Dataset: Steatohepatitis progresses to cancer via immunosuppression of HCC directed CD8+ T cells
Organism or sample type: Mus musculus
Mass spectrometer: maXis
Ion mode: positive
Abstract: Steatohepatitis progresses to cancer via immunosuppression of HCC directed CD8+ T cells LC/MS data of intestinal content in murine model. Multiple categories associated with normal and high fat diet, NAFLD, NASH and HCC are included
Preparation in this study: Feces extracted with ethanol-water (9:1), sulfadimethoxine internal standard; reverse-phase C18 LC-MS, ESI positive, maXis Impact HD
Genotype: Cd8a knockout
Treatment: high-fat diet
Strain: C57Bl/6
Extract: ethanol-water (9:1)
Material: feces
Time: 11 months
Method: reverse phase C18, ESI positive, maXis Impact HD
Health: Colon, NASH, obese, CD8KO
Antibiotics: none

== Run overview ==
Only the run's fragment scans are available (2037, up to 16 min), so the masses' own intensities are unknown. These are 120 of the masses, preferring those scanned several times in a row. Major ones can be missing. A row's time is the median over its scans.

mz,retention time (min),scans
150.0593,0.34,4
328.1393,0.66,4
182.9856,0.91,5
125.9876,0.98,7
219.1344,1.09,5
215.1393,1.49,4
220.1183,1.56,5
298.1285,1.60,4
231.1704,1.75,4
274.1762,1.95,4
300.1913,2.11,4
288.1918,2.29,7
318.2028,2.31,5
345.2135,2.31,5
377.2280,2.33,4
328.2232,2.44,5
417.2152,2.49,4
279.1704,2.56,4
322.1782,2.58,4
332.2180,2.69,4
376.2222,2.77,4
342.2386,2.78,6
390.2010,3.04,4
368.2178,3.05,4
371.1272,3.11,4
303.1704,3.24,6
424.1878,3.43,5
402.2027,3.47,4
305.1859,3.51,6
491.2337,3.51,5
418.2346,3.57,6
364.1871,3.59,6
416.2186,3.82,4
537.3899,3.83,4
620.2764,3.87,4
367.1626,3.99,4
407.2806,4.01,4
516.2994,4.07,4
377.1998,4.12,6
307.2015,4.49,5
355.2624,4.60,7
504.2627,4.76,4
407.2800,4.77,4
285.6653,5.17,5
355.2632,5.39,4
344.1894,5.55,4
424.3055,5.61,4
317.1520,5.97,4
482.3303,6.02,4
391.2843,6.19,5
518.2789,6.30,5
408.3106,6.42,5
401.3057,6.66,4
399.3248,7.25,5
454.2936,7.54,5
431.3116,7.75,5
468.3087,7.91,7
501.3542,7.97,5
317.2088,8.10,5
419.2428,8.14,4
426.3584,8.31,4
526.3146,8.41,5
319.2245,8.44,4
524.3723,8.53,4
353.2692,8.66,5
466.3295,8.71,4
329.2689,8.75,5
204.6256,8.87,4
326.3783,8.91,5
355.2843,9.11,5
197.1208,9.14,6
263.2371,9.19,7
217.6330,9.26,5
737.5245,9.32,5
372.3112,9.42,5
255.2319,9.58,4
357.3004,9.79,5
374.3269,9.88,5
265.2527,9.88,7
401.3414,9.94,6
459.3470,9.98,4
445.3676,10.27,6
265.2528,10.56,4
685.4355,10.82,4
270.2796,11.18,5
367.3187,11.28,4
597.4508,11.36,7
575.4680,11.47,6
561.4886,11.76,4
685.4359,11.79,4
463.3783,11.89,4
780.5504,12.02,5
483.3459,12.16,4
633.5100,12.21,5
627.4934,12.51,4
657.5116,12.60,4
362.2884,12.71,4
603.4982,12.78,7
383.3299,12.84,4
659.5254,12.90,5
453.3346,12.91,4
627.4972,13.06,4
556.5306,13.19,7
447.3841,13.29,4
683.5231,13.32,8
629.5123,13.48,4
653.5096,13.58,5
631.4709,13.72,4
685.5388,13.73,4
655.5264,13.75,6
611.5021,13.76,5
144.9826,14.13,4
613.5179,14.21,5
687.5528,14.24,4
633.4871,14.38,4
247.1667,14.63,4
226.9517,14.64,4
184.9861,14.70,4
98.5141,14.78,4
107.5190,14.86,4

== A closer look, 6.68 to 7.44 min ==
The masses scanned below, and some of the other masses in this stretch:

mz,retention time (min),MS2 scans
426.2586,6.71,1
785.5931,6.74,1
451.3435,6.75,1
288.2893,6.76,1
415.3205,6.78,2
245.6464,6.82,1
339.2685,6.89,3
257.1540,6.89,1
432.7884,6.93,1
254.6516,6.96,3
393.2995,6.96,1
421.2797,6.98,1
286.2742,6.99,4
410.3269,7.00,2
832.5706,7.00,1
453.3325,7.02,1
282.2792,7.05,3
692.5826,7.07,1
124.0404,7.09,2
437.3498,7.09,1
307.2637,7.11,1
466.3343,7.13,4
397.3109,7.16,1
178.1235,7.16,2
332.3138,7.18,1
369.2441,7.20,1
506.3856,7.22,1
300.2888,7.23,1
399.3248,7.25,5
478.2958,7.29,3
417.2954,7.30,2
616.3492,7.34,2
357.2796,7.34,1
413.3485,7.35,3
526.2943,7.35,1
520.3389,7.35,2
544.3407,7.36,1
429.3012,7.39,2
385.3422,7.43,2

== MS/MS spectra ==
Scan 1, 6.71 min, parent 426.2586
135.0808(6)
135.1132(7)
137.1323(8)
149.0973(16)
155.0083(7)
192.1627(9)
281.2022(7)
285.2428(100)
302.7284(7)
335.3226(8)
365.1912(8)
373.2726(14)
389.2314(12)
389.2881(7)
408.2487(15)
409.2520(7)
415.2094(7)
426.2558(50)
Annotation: Neutral losses: H2O to 408.2487. By mass alone: 149.0973 C10H13O+, 137.1323 C10H17+, 135.1132 C5H15N2O2+.

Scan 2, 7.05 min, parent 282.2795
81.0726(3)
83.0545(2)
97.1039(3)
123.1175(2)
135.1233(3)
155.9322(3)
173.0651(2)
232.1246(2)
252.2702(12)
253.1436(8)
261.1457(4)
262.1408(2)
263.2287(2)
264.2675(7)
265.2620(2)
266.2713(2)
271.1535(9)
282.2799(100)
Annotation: Ion formula C18H36NO+; adduct and structure open.

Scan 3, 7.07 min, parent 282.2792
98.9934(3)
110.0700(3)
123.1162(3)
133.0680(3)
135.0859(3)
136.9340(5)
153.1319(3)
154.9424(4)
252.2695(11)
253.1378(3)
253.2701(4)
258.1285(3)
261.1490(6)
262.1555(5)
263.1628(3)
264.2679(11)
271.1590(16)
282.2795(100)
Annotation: Ion formula probably C18H36NO+.

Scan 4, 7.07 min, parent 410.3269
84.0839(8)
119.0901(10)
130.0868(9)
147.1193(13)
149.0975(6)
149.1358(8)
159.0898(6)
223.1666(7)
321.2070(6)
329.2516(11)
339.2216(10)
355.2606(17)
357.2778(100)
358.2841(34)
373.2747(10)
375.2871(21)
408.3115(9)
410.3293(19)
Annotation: Ion formula C24H44NO4+; adduct and structure open.

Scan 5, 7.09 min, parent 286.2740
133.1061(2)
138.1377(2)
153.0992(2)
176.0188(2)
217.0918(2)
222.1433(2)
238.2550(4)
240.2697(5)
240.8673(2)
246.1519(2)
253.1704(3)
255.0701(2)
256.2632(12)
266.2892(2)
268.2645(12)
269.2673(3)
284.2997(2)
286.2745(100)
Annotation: Ion formula C17H36NO2+; adduct and structure open.

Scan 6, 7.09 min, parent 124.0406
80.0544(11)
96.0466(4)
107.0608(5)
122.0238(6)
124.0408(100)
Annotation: Ion formula C6H6NO2+; adduct and structure open.

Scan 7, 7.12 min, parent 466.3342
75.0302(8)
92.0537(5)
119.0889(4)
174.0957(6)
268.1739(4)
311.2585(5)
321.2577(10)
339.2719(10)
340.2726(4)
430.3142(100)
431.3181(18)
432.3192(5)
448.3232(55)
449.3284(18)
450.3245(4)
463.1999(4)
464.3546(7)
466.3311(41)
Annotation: Ion formula C27H48NO3S+; adduct and structure open. A better scan would help confirm this.
Chance of each structure for C27H47NO3S [M+H]+: CSCCNC(=O)CCC(C)C1CCC2C3CCC4CC(O)CCC4(C)C3CC(O)C12C 0.11; CSCCNC(=O)CCC(C)C1CCC2C3C(O)CC4CC(O)CCC4(C)C3CCC12C 0.08; other 0.81
Annotated peaks: 92.0537 = C3H10NS+; 119.0889 = C6H15S+; 174.0957 = C8H16NOS+; 311.2585 = C19H35O3+; 321.2577 = C24H33+; 339.2719 = C21H39OS+; 430.3142 = C27H44NOS+ loss of 2 H2O

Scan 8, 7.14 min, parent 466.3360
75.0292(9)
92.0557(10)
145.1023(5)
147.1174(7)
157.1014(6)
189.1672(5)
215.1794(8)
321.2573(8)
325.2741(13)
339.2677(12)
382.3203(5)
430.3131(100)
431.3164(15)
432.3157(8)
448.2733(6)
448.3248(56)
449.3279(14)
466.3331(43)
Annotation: Ion formula C27H48NO3S+; adduct and structure open. A better scan would help confirm this.

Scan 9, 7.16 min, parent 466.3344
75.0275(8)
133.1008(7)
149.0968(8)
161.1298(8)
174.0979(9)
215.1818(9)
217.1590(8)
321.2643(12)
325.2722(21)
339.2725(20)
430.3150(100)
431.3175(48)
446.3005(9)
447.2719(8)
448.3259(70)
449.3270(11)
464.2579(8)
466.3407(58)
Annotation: Neutral losses: H2O to 448.3259, 2 H2O to 430.3150.

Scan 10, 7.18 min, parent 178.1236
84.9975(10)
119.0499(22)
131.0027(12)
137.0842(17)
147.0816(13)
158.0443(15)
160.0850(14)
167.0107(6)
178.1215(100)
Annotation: Neutral losses: CH5N to 147.0816, C3H9N to 119.0499.

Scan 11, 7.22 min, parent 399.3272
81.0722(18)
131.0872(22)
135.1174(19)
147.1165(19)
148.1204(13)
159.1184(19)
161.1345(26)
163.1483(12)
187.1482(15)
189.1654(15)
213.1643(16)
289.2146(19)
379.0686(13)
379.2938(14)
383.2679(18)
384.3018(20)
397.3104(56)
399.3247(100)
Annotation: By mass alone: 163.1483 C12H19+, 159.1184 C12H15+, 135.1174 C10H15+.

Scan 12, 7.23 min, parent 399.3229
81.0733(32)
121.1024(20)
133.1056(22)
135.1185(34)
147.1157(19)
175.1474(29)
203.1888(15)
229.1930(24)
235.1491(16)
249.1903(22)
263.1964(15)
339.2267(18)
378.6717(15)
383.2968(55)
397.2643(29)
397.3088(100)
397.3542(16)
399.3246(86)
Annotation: By mass alone: 121.1024 C9H13+.

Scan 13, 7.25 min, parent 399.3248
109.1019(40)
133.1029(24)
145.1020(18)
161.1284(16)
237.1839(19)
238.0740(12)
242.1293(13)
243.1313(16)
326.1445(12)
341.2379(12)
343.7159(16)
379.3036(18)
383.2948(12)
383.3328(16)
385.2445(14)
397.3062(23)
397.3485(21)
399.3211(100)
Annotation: By mass alone: 145.1020 C11H13+, 109.1019 C8H13+.

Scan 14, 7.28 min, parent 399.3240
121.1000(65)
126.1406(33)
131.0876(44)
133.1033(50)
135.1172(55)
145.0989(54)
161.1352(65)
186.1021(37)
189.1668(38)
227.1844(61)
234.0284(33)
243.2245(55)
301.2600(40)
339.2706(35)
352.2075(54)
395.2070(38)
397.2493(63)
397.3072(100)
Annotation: Ion formula probably C27H43O2+. A better scan would help confirm this. Some main peaks are unassigned, so the spectrum may be mixed.

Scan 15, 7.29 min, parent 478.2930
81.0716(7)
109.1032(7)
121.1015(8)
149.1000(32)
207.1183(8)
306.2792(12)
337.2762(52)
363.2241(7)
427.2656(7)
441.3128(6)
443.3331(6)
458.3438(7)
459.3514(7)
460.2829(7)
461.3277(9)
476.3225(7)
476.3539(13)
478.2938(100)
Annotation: Lipid: LPE 18:2 (C23H44NO7P, [M+H]+). Double-bond position and branching are not determined.
Annotated peaks: 121.1015 = C9H13+; 207.1183 = C16H15+; 306.2792 = C20H36NO+; 337.2762 = C21H37O3+; 460.2829 = C23H43NO6P+ loss of H2O; 478.2938 = C23H45NO7P+ (precursor)

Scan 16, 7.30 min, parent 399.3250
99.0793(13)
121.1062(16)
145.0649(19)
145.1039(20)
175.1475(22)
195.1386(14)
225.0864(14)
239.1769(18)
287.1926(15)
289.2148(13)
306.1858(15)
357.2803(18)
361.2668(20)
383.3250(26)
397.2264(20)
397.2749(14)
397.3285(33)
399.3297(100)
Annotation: Ion formula probably C27H43O2+. A better scan would help confirm this. Some main peaks are unassigned, so the spectrum may be mixed.

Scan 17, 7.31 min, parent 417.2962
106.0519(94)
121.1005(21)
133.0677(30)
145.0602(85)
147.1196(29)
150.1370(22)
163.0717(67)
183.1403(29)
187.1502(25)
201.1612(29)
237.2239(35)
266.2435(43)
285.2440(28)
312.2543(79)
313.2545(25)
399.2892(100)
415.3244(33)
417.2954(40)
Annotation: Ion formula probably C21H41N2O6+.

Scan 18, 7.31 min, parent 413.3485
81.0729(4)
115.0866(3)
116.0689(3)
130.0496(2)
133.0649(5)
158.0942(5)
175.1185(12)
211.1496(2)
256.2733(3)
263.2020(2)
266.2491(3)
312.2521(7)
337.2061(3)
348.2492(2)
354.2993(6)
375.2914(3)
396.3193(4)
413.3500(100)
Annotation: Ion formula C22H45N4O3+; adduct and structure open. A better scan would help confirm this.

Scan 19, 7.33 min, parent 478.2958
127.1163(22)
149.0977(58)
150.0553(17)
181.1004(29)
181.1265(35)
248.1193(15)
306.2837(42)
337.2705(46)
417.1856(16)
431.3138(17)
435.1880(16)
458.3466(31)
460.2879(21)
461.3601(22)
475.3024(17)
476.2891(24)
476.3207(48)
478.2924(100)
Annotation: Ion formula probably C23H45NO7P+. A better scan would help confirm this.

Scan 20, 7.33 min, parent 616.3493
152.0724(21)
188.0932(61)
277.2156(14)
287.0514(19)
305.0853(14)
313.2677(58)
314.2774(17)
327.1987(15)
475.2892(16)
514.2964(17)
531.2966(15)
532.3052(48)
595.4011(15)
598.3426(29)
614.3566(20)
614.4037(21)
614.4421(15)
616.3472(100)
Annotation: Ion formula probably C27H55NO12P+. A better scan would help confirm this.

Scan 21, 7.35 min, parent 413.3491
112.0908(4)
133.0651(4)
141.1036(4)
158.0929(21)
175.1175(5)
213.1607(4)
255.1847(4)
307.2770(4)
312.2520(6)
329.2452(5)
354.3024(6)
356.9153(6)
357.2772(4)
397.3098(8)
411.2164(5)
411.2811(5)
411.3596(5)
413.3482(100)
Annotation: Ion formula probably C22H45N4O3+. A better scan would help confirm this.

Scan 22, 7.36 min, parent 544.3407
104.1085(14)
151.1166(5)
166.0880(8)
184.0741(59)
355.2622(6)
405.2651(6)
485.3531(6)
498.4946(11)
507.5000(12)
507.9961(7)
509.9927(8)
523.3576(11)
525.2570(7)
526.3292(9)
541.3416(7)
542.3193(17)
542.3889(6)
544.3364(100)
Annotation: Level 3: LPC 20:4 | C28H50NO7P | [M+H]+. Double-bond position and branching are not determined.
Annotated peaks: 104.1085 = C5H14NO+; 184.0741 = C5H15NO4P+; 355.2622 = C17H40O5P+; 526.3292 = C28H49NO6P+ loss of H2O; 544.3364 = C28H51NO7P+ (precursor)

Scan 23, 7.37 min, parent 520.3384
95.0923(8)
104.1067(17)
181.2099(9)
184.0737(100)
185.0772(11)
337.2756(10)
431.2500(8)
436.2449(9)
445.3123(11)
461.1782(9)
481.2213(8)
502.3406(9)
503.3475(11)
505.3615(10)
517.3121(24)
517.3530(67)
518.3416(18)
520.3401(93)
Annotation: Level 3: LPC 18:2 | C26H50NO7P | [M+H]+. Double-bond position and branching are not determined.
Annotated peaks: 104.1067 = C5H14NO+; 184.0737 = C5H15NO4P+; 337.2756 = C21H37O3+; 445.3123 = C24H46O5P+ loss of C2H5NO2; 520.3401 = C26H51NO7P+ (precursor)

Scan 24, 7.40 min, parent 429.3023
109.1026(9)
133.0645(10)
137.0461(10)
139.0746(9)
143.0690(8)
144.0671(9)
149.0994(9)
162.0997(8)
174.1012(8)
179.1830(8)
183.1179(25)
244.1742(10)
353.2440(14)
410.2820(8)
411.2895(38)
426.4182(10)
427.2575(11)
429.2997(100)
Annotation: Ion formula probably C27H41O4+. A better scan would help confirm this.

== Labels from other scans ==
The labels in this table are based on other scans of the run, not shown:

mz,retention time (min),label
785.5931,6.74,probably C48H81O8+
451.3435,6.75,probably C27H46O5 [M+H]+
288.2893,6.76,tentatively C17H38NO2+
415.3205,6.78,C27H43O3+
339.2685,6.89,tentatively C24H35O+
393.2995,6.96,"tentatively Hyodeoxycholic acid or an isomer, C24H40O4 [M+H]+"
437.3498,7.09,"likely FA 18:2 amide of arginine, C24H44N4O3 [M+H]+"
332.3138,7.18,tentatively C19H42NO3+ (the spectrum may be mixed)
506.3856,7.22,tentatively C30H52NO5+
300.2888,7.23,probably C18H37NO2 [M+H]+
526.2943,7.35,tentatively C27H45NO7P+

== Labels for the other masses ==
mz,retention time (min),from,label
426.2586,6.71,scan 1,unlabelled
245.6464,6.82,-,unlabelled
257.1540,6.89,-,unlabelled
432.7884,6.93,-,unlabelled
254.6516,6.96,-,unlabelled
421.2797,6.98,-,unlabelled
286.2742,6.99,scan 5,probably C17H36NO2+
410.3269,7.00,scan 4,probably C24H44NO4+
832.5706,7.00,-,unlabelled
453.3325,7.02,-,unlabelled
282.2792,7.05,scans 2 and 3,probably C18H36NO+
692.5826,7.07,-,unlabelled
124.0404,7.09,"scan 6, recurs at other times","probably C6H6NO2+ (perhaps background, or a peak's tail)"
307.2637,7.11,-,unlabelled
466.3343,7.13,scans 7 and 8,probably C27H48NO3S+
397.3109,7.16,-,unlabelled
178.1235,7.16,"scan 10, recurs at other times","unlabelled (perhaps background, or a peak's tail)"
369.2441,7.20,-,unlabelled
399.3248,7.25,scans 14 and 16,tentatively C27H43O2+ (the spectrum may be mixed)
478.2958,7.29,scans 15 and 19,"LPE 18:2, C23H44NO7P [M+H]+"
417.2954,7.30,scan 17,tentatively C21H41N2O6+
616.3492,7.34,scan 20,tentatively C27H55NO12P+
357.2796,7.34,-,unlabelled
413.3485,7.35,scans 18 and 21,probably C22H45N4O3+
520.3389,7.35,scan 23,"LPC 18:2, C26H50NO7P [M+H]+"
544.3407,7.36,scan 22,"LPC 20:4, C28H50NO7P [M+H]+"
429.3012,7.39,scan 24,tentatively C27H41O4+
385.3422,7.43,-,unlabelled